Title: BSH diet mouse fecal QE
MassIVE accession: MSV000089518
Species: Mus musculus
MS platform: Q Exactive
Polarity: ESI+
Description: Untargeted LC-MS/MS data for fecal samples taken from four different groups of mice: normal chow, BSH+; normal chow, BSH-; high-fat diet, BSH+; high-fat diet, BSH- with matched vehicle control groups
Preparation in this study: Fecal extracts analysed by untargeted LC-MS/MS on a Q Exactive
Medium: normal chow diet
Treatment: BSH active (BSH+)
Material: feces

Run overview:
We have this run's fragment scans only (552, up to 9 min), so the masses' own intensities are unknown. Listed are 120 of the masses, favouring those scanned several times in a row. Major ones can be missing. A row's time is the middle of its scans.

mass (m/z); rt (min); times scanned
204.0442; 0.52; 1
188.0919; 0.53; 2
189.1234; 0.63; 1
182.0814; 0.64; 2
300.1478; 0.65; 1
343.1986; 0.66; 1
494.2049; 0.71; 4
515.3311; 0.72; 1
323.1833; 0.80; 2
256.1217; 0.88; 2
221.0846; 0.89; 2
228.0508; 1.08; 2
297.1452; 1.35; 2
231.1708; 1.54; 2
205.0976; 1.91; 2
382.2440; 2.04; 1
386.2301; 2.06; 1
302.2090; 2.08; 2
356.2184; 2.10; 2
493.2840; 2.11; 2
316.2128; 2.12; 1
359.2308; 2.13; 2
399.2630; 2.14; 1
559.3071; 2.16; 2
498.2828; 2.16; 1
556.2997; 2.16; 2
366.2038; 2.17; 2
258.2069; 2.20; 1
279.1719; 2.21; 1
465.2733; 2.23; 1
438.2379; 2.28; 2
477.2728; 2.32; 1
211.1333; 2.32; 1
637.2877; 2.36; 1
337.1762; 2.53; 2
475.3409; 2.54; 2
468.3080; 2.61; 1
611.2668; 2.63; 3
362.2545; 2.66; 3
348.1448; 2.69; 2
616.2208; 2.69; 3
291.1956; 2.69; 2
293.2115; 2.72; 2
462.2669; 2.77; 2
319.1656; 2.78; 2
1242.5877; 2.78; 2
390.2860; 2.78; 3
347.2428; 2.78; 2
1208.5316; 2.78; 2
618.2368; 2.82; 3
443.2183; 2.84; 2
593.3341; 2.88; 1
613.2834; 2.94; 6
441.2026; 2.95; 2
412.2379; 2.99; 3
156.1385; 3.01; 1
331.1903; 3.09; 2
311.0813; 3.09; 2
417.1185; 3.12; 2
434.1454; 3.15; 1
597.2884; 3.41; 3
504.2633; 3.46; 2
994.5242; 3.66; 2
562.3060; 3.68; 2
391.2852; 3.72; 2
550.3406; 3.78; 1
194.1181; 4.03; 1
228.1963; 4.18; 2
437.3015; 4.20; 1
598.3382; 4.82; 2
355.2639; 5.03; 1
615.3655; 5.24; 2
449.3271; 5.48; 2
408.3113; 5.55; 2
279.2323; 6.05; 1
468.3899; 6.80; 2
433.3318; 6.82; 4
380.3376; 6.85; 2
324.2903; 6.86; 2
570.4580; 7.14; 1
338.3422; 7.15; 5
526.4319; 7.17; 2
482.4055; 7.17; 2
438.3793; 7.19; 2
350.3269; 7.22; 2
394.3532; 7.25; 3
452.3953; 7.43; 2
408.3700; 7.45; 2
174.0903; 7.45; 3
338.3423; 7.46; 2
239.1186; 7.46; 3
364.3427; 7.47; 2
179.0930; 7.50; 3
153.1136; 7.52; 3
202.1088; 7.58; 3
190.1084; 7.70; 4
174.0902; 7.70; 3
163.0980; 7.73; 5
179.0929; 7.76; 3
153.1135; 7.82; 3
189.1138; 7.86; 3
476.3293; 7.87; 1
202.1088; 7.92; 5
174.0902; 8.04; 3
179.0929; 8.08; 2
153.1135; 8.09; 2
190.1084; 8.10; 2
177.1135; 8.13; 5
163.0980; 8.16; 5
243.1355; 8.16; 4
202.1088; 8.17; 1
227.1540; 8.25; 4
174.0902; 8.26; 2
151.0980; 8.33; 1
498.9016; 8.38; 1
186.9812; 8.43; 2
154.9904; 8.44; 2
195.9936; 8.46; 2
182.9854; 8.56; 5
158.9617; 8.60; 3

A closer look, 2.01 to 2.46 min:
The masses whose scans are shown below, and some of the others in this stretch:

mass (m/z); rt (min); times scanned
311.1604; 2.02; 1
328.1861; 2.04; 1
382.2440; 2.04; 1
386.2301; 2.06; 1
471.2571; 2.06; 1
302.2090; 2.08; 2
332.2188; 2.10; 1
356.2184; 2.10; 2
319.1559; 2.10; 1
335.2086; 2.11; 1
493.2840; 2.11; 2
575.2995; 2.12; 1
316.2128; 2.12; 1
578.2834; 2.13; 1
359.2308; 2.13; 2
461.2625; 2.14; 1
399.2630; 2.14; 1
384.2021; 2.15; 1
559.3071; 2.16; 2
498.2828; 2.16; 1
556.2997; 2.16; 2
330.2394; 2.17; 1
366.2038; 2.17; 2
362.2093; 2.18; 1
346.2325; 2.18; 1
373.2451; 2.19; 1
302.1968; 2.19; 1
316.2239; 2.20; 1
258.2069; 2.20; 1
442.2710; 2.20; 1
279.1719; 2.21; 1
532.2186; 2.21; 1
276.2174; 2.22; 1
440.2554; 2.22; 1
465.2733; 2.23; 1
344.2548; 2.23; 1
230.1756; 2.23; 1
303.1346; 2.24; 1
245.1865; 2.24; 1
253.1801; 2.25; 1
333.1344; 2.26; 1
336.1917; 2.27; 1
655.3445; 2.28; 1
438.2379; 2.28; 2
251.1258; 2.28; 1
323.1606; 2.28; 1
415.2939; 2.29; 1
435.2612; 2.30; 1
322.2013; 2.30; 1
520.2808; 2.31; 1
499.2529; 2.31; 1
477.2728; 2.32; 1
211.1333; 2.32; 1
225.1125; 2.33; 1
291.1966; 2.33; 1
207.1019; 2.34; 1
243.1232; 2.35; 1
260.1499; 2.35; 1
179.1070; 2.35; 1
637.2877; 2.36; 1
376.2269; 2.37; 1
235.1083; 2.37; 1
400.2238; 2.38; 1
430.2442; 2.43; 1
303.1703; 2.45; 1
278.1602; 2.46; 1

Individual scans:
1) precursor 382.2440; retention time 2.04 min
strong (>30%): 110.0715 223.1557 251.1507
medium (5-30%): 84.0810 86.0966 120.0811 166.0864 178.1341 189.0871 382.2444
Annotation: [M+H]+ of C18H31N5O4; a weak lead is CCC(C)C(NC(=O)C(Cc1cnc[nH]1)NC(=O)C(N)CC(C)C)C(=O)O or something close to it. Confidence 0.52. Class: Polypeptides.
Assigned peaks: 84.0810 = C5H10N+ | 86.0966 = C5H12N+ | 110.0715 = C5H8N3+ | 120.0811 = C8H10N+ | 166.0864 = C9H12NO2+ | 178.1341 = C10H16N3+ | 189.0871 = C7H13N2O4+ | 223.1557 = C11H19N4O+ | 251.1507 = C12H19N4O2+ | 382.2444 = C18H32N5O4+ precursor

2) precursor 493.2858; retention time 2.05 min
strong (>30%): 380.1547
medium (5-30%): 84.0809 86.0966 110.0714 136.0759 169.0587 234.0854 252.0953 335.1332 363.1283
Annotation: Fragments with one fitting formula: 136.0759 C8H10NO+, 110.0714 C5H8N3+, 86.0966 C5H12N+, 84.0809 C5H10N+. Possible markers: 136.0759 (tyrosine immonium), 86.0966 (leucine or isoleucine immonium).

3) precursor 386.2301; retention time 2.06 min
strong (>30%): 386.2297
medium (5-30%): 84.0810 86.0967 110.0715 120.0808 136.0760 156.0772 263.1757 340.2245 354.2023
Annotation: Best ion formula, uncertain: C18H32N3O6+. Confidence 0.68.
Assigned peaks: 84.0810 = C5H10N+ | 86.0967 = C5H12N+ | 110.0715 = C5H8N3+ | 120.0808 = C8H10N+ | 136.0760 = C8H10NO+ | 156.0772 = C6H10N3O2+ | 263.1757 = C15H23N2O2+ | 340.2245 = C17H30N3O4+ (CH2O2 lost) | 354.2023 = C17H28N3O5+ (CH4O lost) | 386.2297 = C18H32N3O6+ precursor

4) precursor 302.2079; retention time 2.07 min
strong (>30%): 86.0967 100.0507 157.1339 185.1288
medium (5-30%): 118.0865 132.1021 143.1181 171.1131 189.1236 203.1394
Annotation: [M+H]+ of C14H27N3O4; a weak lead is Ala-Ile-Val, CCC(C)C(NC(=O)C(C)N)C(=O)NC(C(=O)O)C(C)C or something close to it. Confidence 0.55.
Assigned peaks: 86.0967 = C5H12N+ | 100.0507 = C3H6N3O+ | 118.0865 = C5H12NO2+ | 132.1021 = C6H14NO2+ | 143.1181 = C7H15N2O+ | 157.1339 = C8H17N2O+ | 171.1131 = C8H15N2O2+ | 185.1288 = C9H17N2O2+ | 189.1236 = C8H17N2O3+ | 203.1394 = C9H19N2O3+ (C5H9NO lost)

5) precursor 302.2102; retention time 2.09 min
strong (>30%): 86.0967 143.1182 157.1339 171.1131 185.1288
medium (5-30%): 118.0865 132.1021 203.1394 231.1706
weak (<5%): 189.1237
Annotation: Fragments with one fitting formula: 132.1021 C6H14NO2+, 118.0865 C5H12NO2+, 86.0967 C5H12N+. Possible markers: 86.0967 (leucine or isoleucine immonium).

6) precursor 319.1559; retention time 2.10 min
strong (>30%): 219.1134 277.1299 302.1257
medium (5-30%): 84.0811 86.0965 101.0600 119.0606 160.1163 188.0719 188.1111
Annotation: Fragments with one fitting formula: 119.0606 C7H7N2+, 101.0600 C5H9O2+, 86.0965 C5H12N+, 84.0811 C5H10N+. Possible markers: 86.0965 (leucine or isoleucine immonium).

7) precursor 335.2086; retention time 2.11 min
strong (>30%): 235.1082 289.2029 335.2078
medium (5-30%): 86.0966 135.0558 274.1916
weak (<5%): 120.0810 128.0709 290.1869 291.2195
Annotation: Neutral losses: CH2O2 to 289.2029. Ranked ion formulas (unconfirmed): C17H27N4O3+ 0.83. If right, neutral C17H26N4O3, [M+H]+. If C17H27N4O3+: peaks explained: 291.2195 C16H27N4O+, 290.1869 C16H24N3O2+, 289.2029 C16H25N4O+, 274.1916 C16H24N3O+, 235.1082 C12H15N2O3+, 135.0558 C7H7N2O+, 128.0709 C6H10NO2+, 120.0810 C8H10N+, 86.0966 C5H12N+.

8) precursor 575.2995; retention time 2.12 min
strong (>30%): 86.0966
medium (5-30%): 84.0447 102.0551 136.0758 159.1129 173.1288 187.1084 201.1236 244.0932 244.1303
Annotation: Fragments with one fitting formula: 173.1288 C8H17N2O2+, 159.1129 C7H15N2O2+, 136.0758 C8H10NO+, 102.0551 C4H8NO2+, 86.0966 C5H12N+, 84.0447 C4H6NO+. Possible markers: 136.0758 (tyrosine immonium), 86.0966 (leucine or isoleucine immonium), 84.0447 (glutamate or glutamine fragment).

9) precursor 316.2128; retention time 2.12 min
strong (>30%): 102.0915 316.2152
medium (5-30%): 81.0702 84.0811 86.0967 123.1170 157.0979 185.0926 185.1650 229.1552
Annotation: Fragments with one fitting formula: 123.1170 C9H15+, 102.0915 C5H12NO+, 86.0967 C5H12N+, 84.0811 C5H10N+, 81.0702 C6H9+. Possible markers: 86.0967 (leucine or isoleucine immonium). Ranked ion formulas (unconfirmed): C16H30NO5+ 0.40.

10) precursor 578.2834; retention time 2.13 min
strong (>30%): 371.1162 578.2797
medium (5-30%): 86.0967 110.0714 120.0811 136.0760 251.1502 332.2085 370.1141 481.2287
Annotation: Fragments with one fitting formula: 136.0760 C8H10NO+, 120.0811 C8H10N+, 110.0714 C5H8N3+, 86.0967 C5H12N+. Possible markers: 136.0760 (tyrosine immonium), 120.0811 (phenylalanine immonium), 110.0714 (histidine immonium).

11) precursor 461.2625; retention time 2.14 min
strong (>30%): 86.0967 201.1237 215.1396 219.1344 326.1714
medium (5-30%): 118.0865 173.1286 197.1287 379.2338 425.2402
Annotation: Best ion formula, uncertain: C20H37N4O8+. A better scan would help confirm this. Confidence 0.72.
Assigned peaks: 86.0967 = C5H12N+ | 118.0865 = C5H12NO2+ | 173.1286 = C8H17N2O2+ | 197.1287 = C10H17N2O2+ | 201.1237 = C9H17N2O3+ | 215.1396 = C10H19N2O3+ | 219.1344 = C9H19N2O4+ | 326.1714 = C15H24N3O5+ | 425.2402 = C20H33N4O6+ (2 H2O lost)

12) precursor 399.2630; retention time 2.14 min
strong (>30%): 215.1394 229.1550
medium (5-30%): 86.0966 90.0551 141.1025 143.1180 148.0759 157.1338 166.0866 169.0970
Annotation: [M+H]+ of C19H34N4O5; a weak lead is CCC(C)C(NC(=O)C1CCCN1C(=O)C(NC(=O)C(C)N)C(C)C)C(=O)O or something close to it. Confidence 0.51.
Chance of each structure for C19H34N4O5 [M+H]+: CCC(C)C(NC(=O)C1CCCN1C(=O)C(NC(=O)C(C)N)C(C)C)C(=O)O 0.17 | none of these 0.83
Assigned peaks: 86.0966 = C5H12N+ | 90.0551 = C3H8NO2+ | 141.1025 = C7H13N2O+ | 143.1180 = C7H15N2O+ | 148.0759 = C9H10NO+ | 157.1338 = C8H17N2O+ | 166.0866 = C9H12NO2+ | 169.0970 = C8H13N2O2+ | 215.1394 = C10H19N2O3+ | 229.1550 = C11H21N2O3+

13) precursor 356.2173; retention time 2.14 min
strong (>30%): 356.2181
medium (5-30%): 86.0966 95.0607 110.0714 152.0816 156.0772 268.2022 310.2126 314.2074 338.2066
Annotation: Best ion formula, uncertain: C17H30N3O5+. Confidence 0.60.
Chance of each structure for C17H29N3O5 [M+H]+: N(alpha)-acetyl-N(tele)-(1,4-dihydroxynonan-3-yl)-histidine, CCCCCC(O)C(CCO)n1cnc(CC(NC(C)=O)C(=O)O)c1 0.41 | none of these 0.59
Assigned peaks: 86.0966 = C5H12N+ | 95.0607 = C5H7N2+ | 110.0714 = C5H8N3+ | 152.0816 = C7H10N3O+ | 156.0772 = C6H10N3O2+ | 268.2022 = C14H26N3O2+ (C3H4O3 lost) | 310.2126 = C16H28N3O3+ (CH2O2 lost) | 314.2074 = C15H28N3O4+ (C2H2O lost) | 338.2066 = C17H28N3O4+ (H2O lost) | 356.2181 = C17H30N3O5+ precursor

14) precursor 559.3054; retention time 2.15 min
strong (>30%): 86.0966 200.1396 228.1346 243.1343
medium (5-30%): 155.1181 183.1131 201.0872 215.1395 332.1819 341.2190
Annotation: Fragments with one fitting formula: 155.1181 C8H15N2O+, 86.0966 C5H12N+. Possible markers: 86.0966 (leucine or isoleucine immonium).

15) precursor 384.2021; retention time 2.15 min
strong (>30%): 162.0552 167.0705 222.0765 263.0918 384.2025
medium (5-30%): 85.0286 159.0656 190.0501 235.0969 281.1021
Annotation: Fragments with one fitting formula: 159.0656 C7H11O4+, 85.0286 C4H5O2+. Ranked ion formulas (unconfirmed): C19H30NO7+ 0.36.

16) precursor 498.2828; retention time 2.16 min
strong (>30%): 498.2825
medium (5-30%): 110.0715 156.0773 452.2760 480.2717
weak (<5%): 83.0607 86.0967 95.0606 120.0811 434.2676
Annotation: Neutral losses: H2O to 480.2717, CH2O2 to 452.2760, CH2O2 + H2O to 434.2676. Ranked ion formulas (unconfirmed): C24H40N3O8+ 0.65. If right, neutral C24H39N3O8, [M+H]+. If C24H40N3O8+: fragment formulas: 480.2717 C24H38N3O7+, 452.2760 C23H38N3O6+, 156.0773 C6H10N3O2+, 120.0811 C8H10N+, 110.0715 C5H8N3+, 95.0606 C5H7N2+, 86.0967 C5H12N+, 83.0607 C4H7N2+. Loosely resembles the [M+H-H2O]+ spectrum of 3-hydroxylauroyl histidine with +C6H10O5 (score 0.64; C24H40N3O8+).

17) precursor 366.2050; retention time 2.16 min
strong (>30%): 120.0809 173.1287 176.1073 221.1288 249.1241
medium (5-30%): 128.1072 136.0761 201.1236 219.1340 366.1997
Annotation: [M+H]+ of C18H27N3O5; a weak lead is Phe-Thr-Val, CC(C)C(NC(=O)C(NC(=O)C(N)Cc1ccccc1)C(C)O)C(=O)O or something close to it. Confidence 0.56.
Assigned peaks: 120.0809 = C8H10N+ | 128.1072 = C7H14NO+ | 136.0761 = C8H10NO+ | 173.1287 = C8H17N2O2+ | 176.1073 = C11H14NO+ | 201.1236 = C9H17N2O3+ | 219.1340 = C9H19N2O4+ | 221.1288 = C12H17N2O2+ | 249.1241 = C13H17N2O3+ | 366.1997 = C18H28N3O5+ precursor

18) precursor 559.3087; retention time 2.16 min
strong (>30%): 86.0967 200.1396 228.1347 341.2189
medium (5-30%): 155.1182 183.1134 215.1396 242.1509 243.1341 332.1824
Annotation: Likely formula C24H42N6O9 ([M+H]+, ion C24H43N6O9+). Confidence 0.89.
Assigned peaks: 86.0967 = C5H12N+ | 155.1182 = C8H15N2O+ | 183.1134 = C9H15N2O2+ | 200.1396 = C9H18N3O2+ | 215.1396 = C10H19N2O3+ | 228.1347 = C10H18N3O3+ | 242.1509 = C11H20N3O3+ | 243.1341 = C11H19N2O4+ | 332.1824 = C14H26N3O6+

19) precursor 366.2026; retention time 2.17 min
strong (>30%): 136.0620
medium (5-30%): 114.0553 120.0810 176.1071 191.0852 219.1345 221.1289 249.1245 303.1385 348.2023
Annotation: Ion formula C18H28N3O5+; adduct and structure open. A better scan would help confirm this.

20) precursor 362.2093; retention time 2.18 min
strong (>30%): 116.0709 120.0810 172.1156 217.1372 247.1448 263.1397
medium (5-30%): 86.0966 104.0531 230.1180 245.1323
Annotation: Likely formula C19H27N3O4 ([M+H]+, ion C19H28N3O4+). A better scan would help confirm this. Confidence 0.79.
Assigned peaks: 86.0966 = C5H12N+ | 116.0709 = C5H10NO2+ | 120.0810 = C8H10N+ | 230.1180 = C14H16NO2+ | 247.1448 = C14H19N2O2+ | 263.1397 = C14H19N2O3+ (C5H9NO lost)

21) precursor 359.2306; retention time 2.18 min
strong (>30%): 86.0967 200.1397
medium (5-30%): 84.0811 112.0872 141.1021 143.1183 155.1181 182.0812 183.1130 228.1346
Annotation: [M+H]+ of C16H30N4O5; a weak lead is Leu-Asn-Ile, CCC(C)C(NC(=O)C(CC(N)=O)NC(=O)C(N)CC(C)C)C(=O)O or something close to it. Confidence 0.50. Class: Polypeptides.
Assigned peaks: 84.0811 = C5H10N+ | 86.0967 = C5H12N+ | 112.0872 = C5H10N3+ | 141.1021 = C7H13N2O+ | 143.1183 = C7H15N2O+ | 155.1181 = C8H15N2O+ | 182.0812 = C9H12NO3+ | 183.1130 = C9H15N2O2+ | 200.1397 = C9H18N3O2+ | 228.1346 = C10H18N3O3+

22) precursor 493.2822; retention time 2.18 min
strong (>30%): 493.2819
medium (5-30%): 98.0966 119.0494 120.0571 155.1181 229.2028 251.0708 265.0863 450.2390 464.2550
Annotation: [M+H]+ of C28H36N4O4; a weak lead is O=C1C2c3cc(ccc3OC2c2ccc(O)cc2)C2CC(O)=NCCCN1CCCCNCCCN2 or something close to it. Confidence 0.52. Class: 2-arylbenzofuran flavonoids.
Chance of each structure for C28H36N4O4 [M+H]+: O=C1C2c3cc(ccc3OC2c2ccc(O)cc2)C2CC(O)=NCCCN1CCCCNCCCN2 0.35 | O=C1CC2NCCCNCCCCN(CCCN1)C(=O)C=Cc1ccc(O)c(c1)Oc1ccc2cc1 0.12 | O=C1CC2NCCCNCCCCN(CCCN1)C(=O)C1c3c(cccc32)OC1c1ccc(O)cc1 0.11 | O=C1CC2NCCCCNCCCN(CCCN1)C(=O)C1c3cc2ccc3OC1c1ccc(O)cc1 0.06 | none of these 0.36
Assigned peaks: 98.0966 = C6H12N+ | 119.0494 = C8H7O+ | 120.0571 = C8H8O+• | 155.1181 = C8H15N2O+ | 229.2028 = C11H25N4O+ | 251.0708 = C16H11O3+ | 265.0863 = C17H13O3+ | 450.2390 = C26H32N3O4+ (C2H5N lost) | 464.2550 = C27H34N3O4+ (CH3N lost) | 493.2819 = C28H37N4O4+ precursor

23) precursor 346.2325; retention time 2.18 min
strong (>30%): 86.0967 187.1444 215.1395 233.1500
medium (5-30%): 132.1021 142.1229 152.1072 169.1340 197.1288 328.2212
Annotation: Likely formula C16H31N3O5 ([M+H]+, ion C16H32N3O5+). Confidence 0.96. Class: Polypeptides.
Chance of each structure for C16H31N3O5 [M+H]+: Thr-Ile-Ile, CCC(C)C(NC(=O)C(NC(=O)C(N)C(C)O)C(C)CC)C(=O)O 0.13 | Thr-Ile-Leu, CCC(C)C(NC(=O)C(N)C(C)O)C(=O)NC(CC(C)C)C(=O)O 0.07 | Thr-Leu-Ile, CCC(C)C(NC(=O)C(CC(C)C)NC(=O)C(N)C(C)O)C(=O)O 0.05 | none of these 0.75
Assigned peaks: 86.0967 = C5H12N+ | 132.1021 = C6H14NO2+ | 142.1229 = C8H16NO+ | 152.1072 = C9H14NO+ | 169.1340 = C9H17N2O+ | 187.1444 = C9H19N2O2+ | 197.1288 = C10H17N2O2+ | 215.1395 = C10H19N2O3+ | 233.1500 = C10H21N2O4+

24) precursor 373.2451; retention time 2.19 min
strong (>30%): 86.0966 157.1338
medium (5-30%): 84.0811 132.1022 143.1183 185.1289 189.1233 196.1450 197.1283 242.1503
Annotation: Likely formula C17H32N4O5 ([M+H]+, ion C17H33N4O5+). Confidence 0.87.
Assigned peaks: 84.0811 = C5H10N+ | 86.0966 = C5H12N+ | 132.1022 = C6H14NO2+ | 143.1183 = C7H15N2O+ | 157.1338 = C8H17N2O+ | 185.1289 = C9H17N2O2+ | 189.1233 = C8H17N2O3+ | 196.1450 = C10H18N3O+ | 197.1283 = C10H17N2O2+ | 242.1503 = C11H20N3O3+

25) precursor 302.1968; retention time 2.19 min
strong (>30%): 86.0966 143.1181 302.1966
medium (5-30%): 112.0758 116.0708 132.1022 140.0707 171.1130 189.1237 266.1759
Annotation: Best ion formula, uncertain: C15H28NO5+. A better scan would help confirm this. Confidence 0.71.
Assigned peaks: 86.0966 = C5H12N+ | 112.0758 = C6H10NO+ | 116.0708 = C5H10NO2+ | 132.1022 = C6H14NO2+ | 140.0707 = C7H10NO2+ | 266.1759 = C15H24NO3+ (2 H2O lost) | 302.1966 = C15H28NO5+ precursor

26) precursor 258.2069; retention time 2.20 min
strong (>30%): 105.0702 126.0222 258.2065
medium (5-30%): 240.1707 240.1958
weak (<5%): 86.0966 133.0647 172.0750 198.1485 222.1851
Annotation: Ion formula C14H28NO3+; adduct and structure open.

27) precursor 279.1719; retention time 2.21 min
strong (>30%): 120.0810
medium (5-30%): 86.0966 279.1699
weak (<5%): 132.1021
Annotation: [M+H]+ of C15H22N2O3; a weak lead is H-Phe-Leu-OH, CC(C)CC(NC(=O)C(N)Cc1ccccc1)C(=O)O or something close to it. Confidence 0.55. Class: Carboxylic acids and derivatives.
Assigned peaks: 86.0966 = C5H12N+ | 120.0810 = C8H10N+ | 279.1699 = C15H23N2O3+ precursor

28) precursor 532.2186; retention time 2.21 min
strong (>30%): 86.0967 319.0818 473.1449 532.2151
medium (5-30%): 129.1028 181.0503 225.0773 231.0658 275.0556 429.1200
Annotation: Neutral losses: C3H9N to 473.1449. Fragments with one fitting formula: 129.1028 C6H13N2O+, 86.0967 C5H12N+. Possible markers: 86.0967 (leucine or isoleucine immonium).

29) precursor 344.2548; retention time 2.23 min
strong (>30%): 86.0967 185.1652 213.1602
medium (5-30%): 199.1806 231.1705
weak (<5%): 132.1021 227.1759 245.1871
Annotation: [M+H]+ of C17H33N3O4; a weak lead is Val-Leu-Ile, CCC(C)C(NC(=O)C(CC(C)C)NC(=O)C(N)C(C)C)C(=O)O or something close to it. Confidence 0.51. Class: Polypeptides.
Assigned peaks: 86.0967 = C5H12N+ | 185.1652 = C10H21N2O+ | 199.1806 = C11H23N2O+ | 213.1602 = C11H21N2O2+ | 227.1759 = C12H23N2O2+ | 231.1705 = C11H23N2O3+

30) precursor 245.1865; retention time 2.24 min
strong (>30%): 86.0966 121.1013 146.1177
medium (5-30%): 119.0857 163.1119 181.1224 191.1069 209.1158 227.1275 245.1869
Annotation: Likely formula C12H24N2O3 ([M+H]+, ion C12H25N2O3+). Confidence 0.86. Class: Carboxylic acids and derivatives.
Assigned peaks: 86.0966 = C5H12N+ | 119.0857 = C9H11+ | 121.1013 = C9H13+ | 146.1177 = C7H16NO2+ (C5H9NO lost) | 163.1119 = C11H15O+ | 181.1224 = C11H17O2+ | 245.1869 = C12H25N2O3+ precursor

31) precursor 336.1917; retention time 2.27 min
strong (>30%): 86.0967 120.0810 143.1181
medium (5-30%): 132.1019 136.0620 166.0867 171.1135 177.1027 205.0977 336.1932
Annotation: [M+H]+ of C17H25N3O4; a weak lead is Gly-Leu-Phe, CC(C)CC(NC(=O)CN)C(=O)NC(Cc1ccccc1)C(=O)O or something close to it. Confidence 0.51.
Chance of each structure for C17H25N3O4 [M+H]+: Gly-Leu-Phe, CC(C)CC(NC(=O)CN)C(=O)NC(Cc1ccccc1)C(=O)O 0.29 | Gly-Phe-Leu, CC(C)CC(NC(=O)C(Cc1ccccc1)NC(=O)CN)C(=O)O 0.05 | Gly-Phe-Ile, CCC(C)C(NC(=O)C(Cc1ccccc1)NC(=O)CN)C(=O)O 0.05 | Gly-Ile-Phe, CCC(C)C(NC(=O)CN)C(=O)NC(Cc1ccccc1)C(=O)O 0.05 | none of these 0.56
Assigned peaks: 86.0967 = C5H12N+ | 120.0810 = C8H10N+ | 132.1019 = C6H14NO2+ | 143.1181 = C7H15N2O+ | 166.0867 = C9H12NO2+ | 171.1135 = C8H15N2O2+ | 177.1027 = C10H13N2O+ | 205.0977 = C11H13N2O2+ | 336.1932 = C17H26N3O4+ precursor

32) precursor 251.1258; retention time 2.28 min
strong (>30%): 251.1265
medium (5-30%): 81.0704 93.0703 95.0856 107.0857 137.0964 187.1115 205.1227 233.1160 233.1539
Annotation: Likely formula C12H20O4 ([M+Na]+, ion C12H20NaO4+). Another ion of the same compound would help confirm this. Confidence 0.85.
Assigned peaks: 81.0704 = C6H9+ | 93.0703 = C7H9+ | 95.0856 = C7H11+ | 107.0857 = C8H11+ | 137.0964 = C9H13O+ | 233.1160 = C12H18NaO3+ (H2O lost) | 251.1265 = C12H20NaO4+ precursor

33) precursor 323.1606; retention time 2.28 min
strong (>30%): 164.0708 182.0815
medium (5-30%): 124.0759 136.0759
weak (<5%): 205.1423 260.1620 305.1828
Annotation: Best ion formula, uncertain: C16H23N2O5+. Confidence 0.51.
Assigned peaks: 124.0759 = C7H10NO+ | 136.0759 = C8H10NO+ | 164.0708 = C9H10NO2+ | 182.0815 = C9H12NO3+

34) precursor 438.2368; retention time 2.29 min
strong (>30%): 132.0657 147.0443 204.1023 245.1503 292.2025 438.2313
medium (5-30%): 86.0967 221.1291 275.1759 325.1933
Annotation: Fragments with one fitting formula: 132.0657 C5H10NO3+, 86.0967 C5H12N+. Possible markers: 86.0967 (leucine or isoleucine immonium). Ranked ion formulas (unconfirmed): C18H37N3O7P+ 0.17; C23H33N3NaO4+ 0.12.

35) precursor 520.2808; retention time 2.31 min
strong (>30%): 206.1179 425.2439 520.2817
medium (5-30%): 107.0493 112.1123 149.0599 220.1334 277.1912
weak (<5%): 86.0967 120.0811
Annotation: Fragments with one fitting formula: 112.1123 C7H14N+, 107.0493 C7H7O+. Ranked ion formulas (unconfirmed): C30H38N3O5+ 0.22.

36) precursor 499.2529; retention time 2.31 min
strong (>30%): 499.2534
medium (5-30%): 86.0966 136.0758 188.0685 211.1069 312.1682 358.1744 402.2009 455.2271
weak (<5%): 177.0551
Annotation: Likely formula C24H36N4O6 ([M+Na]+, ion C24H36N4NaO6+). Confidence 0.92.
Chance of each structure for C24H36N4O6 [M+Na]+: CCC(C)C(NC(=O)C(N)C(C)O)C(=O)NC(Cc1ccccc1)C(=O)N1CCCC1C(=O)O (in silico) 0.11 | CC(C)CC(NC(=O)C(N)C(C)O)C(=O)NC(Cc1ccccc1)C(=O)N1CCCC1C(=O)O (in silico) 0.04 | none of these 0.85
Assigned peaks: 86.0966 = C5H12N+ | 136.0758 = C8H10NO+ | 177.0551 = C10H9O3+ | 188.0685 = C9H11NNaO2+ | 312.1682 = C16H23N3NaO2+ | 358.1744 = C17H25N3NaO4+ | 402.2009 = C19H29N3NaO5+ (C5H7NO lost) | 455.2271 = C22H32N4NaO5+ (C2H4O lost) | 499.2534 = C24H36N4NaO6+ precursor

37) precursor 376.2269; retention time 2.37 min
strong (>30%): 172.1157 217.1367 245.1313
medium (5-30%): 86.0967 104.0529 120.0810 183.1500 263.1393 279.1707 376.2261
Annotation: Likely formula C17H33N3O4S ([M+H]+, ion C17H34N3O4S+). Confidence 0.89. Class: Carboxylic acids and derivatives. A better scan would help confirm this.
Assigned peaks: 86.0967 = C5H12N+ | 104.0529 = C4H10NS+ | 120.0810 = C8H10N+ | 172.1157 = C9H18NS+ | 183.1500 = C10H19N2O+ | 217.1367 = C10H21N2OS+ | 245.1313 = C11H21N2O2S+ | 279.1707 = C15H23N2O3+ | 376.2261 = C17H34N3O4S+ precursor

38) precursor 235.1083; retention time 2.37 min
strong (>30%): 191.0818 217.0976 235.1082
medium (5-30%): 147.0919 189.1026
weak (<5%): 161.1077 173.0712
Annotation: [M+H]+ of C12H14N2O3; best candidate, uncertain: 4-(2-hydroxyethyl)-6,7-dimethyl-1H-quinoxaline-2,3-dione, Cc1cc2[nH]c(=O)c(=O)n(CCO)c2cc1C. Confidence 0.56.
Chance of each structure for C12H14N2O3 [M+H]+: 4-(2-hydroxyethyl)-6,7-dimethyl-1H-quinoxaline-2,3-dione, Cc1cc2[nH]c(=O)c(=O)n(CCO)c2cc1C 0.56 | none of these 0.44
Assigned peaks: 147.0919 = C9H11N2+ (C3H4O3 lost) | 161.1077 = C10H13N2+ (C2H2O3 lost) | 173.0712 = C10H9N2O+ (C2H6O2 lost) | 189.1026 = C11H13N2O+ (CH2O2 lost) | 191.0818 = C10H11N2O2+ (C2H4O lost) | 217.0976 = C12H13N2O2+ (H2O lost) | 235.1082 = C12H15N2O3+ precursor

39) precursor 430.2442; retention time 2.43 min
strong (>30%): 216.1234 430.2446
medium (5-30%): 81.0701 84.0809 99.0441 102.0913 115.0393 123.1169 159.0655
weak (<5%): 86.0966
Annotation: [M+H]+ of C21H35NO8, probably COC(=O)CCC(=O)OCCN1C(C)(C)CC(OC(=O)CCC(=O)OC)CC1(C)C. Confidence 0.77. Class: Carboxylic acids and derivatives.
Chance of each structure for C21H35NO8 [M+H]+: COC(=O)CCC(=O)OCCN1C(C)(C)CC(OC(=O)CCC(=O)OC)CC1(C)C 0.77 | none of these 0.23
Assigned peaks: 81.0701 = C6H9+ | 84.0809 = C5H10N+ tetrahydropyridinium (piperidine type) | 86.0966 = C5H12N+ | 99.0441 = C5H7O2+ | 102.0913 = C5H12NO+ | 115.0393 = C5H7O3+ (*C(=O)CCC(=O)OC) | 123.1169 = C9H15+ | 159.0655 = C7H11O4+ (*CCOC(=O)CCC(=O)OC) | 216.1234 = C10H18NO4+ | 430.2446 = C21H36NO8+ precursor

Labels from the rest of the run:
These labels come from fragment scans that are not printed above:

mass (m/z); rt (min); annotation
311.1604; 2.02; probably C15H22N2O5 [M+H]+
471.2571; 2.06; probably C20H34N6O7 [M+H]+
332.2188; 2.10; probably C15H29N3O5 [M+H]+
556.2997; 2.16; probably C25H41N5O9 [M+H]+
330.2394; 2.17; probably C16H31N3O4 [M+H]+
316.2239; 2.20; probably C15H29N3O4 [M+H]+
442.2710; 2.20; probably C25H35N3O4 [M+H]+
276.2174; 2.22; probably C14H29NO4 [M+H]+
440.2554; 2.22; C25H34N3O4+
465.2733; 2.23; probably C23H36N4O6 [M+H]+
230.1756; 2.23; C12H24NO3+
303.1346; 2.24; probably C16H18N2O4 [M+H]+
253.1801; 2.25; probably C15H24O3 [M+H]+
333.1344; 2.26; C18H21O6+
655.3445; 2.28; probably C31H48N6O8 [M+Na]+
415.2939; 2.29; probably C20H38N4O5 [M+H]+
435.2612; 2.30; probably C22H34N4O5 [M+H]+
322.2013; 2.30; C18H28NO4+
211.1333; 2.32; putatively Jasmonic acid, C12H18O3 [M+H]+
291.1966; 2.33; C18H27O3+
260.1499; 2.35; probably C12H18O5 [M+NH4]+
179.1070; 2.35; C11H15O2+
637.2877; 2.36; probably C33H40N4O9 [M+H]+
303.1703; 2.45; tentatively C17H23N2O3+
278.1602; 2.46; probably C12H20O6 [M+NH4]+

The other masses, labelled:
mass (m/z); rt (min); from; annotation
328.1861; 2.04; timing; probably [M+NH4]+ of the molecule that gives 311.1604 (C15H22N2O5)
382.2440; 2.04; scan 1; tentatively CCC(C)C(NC(=O)C(Cc1cnc[nH]1)NC(=O)C(N)CC(C)C)C(=O)O or an isomer, C18H31N5O4 [M+H]+
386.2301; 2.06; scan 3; tentatively C18H32N3O6+
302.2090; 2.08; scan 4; tentatively Ala-Ile-Val or an isomer, C14H27N3O4 [M+H]+
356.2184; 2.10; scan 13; tentatively C17H30N3O5+
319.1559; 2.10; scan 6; no label
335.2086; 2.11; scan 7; no label
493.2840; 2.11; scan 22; tentatively O=C1C2c3cc(ccc3OC2c2ccc(O)cc2)C2CC(O)=NCCCN1CCCCNCCCN2 or an isomer, C28H36N4O4 [M+H]+
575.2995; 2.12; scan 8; no label
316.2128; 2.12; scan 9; no label
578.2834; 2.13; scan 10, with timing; probably [M+Na]+ of the molecule that gives 556.2997 (C25H41N5O9)
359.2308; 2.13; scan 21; tentatively Leu-Asn-Ile or an isomer, C16H30N4O5 [M+H]+
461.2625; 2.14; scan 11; tentatively C20H37N4O8+
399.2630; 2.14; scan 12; tentatively CCC(C)C(NC(=O)C1CCCN1C(=O)C(NC(=O)C(C)N)C(C)C)C(=O)O or an isomer, C19H34N4O5 [M+H]+
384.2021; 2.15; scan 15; no label
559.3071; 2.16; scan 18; probably C24H42N6O9 [M+H]+
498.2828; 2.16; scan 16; no label
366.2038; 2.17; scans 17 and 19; tentatively Phe-Thr-Val or an isomer, C18H27N3O5 [M+H]+
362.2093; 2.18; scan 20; probably C19H27N3O4 [M+H]+
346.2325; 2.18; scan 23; probably C16H31N3O5 [M+H]+
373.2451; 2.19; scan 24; probably C17H32N4O5 [M+H]+
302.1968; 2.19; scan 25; tentatively C15H28NO5+
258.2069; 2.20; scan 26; probably C14H28NO3+
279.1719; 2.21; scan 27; tentatively H-Phe-Leu-OH or an isomer, C15H22N2O3 [M+H]+
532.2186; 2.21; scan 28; no label
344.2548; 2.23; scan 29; tentatively Val-Leu-Ile or an isomer, C17H33N3O4 [M+H]+
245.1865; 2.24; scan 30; probably C12H24N2O3 [M+H]+
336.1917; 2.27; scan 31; tentatively Gly-Leu-Phe or an isomer, C17H25N3O4 [M+H]+
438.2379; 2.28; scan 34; no label
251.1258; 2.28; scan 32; probably C12H20O4 [M+Na]+
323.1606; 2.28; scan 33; tentatively C16H23N2O5+
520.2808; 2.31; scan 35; no label
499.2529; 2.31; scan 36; probably C24H36N4O6 [M+Na]+
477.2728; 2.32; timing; probably [M+H]+ of the molecule that gives 499.2529 (C24H36N4O6)
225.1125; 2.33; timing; probably [M+H-H2O]+ of the molecule that gives 260.1499 (C12H18O5)
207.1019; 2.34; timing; probably [M+H-2H2O]+ of the molecule that gives 260.1499 (C12H18O5)
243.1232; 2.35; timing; probably [M+H]+ of the molecule that gives 260.1499 (C12H18O5)
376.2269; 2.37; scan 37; probably C17H33N3O4S [M+H]+
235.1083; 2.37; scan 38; tentatively 4-(2-hydroxyethyl)-6,7-dimethyl-1H-quinoxaline-2,3-dione, C12H14N2O3 [M+H]+
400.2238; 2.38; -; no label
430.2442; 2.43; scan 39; likely COC(=O)CCC(=O)OCCN1C(C)(C)CC(OC(=O)CCC(=O)OC)CC1(C)C, C21H35NO8 [M+H]+, usually a lab contaminant

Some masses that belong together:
- At 2.02 min, 2 masses probably come from one molecule, C15H22N2O5: 311.1604 [M+H]+ and 328.1861 [M+NH4]+.
- At 2.16 min, 2 masses probably come from one molecule, C25H41N5O9: 556.2997 [M+H]+ and 578.2834 [M+Na]+.
- At 2.31 min, 2 masses probably come from one molecule, C24H36N4O6: 499.2529 [M+Na]+ and 477.2728 [M+H]+.
- At 2.35 min, 4 masses probably come from one molecule, C12H18O5: 260.1499 [M+NH4]+, 243.1232 [M+H]+, 225.1125 [M+H-H2O]+ and 207.1019 [M+H-2H2O]+.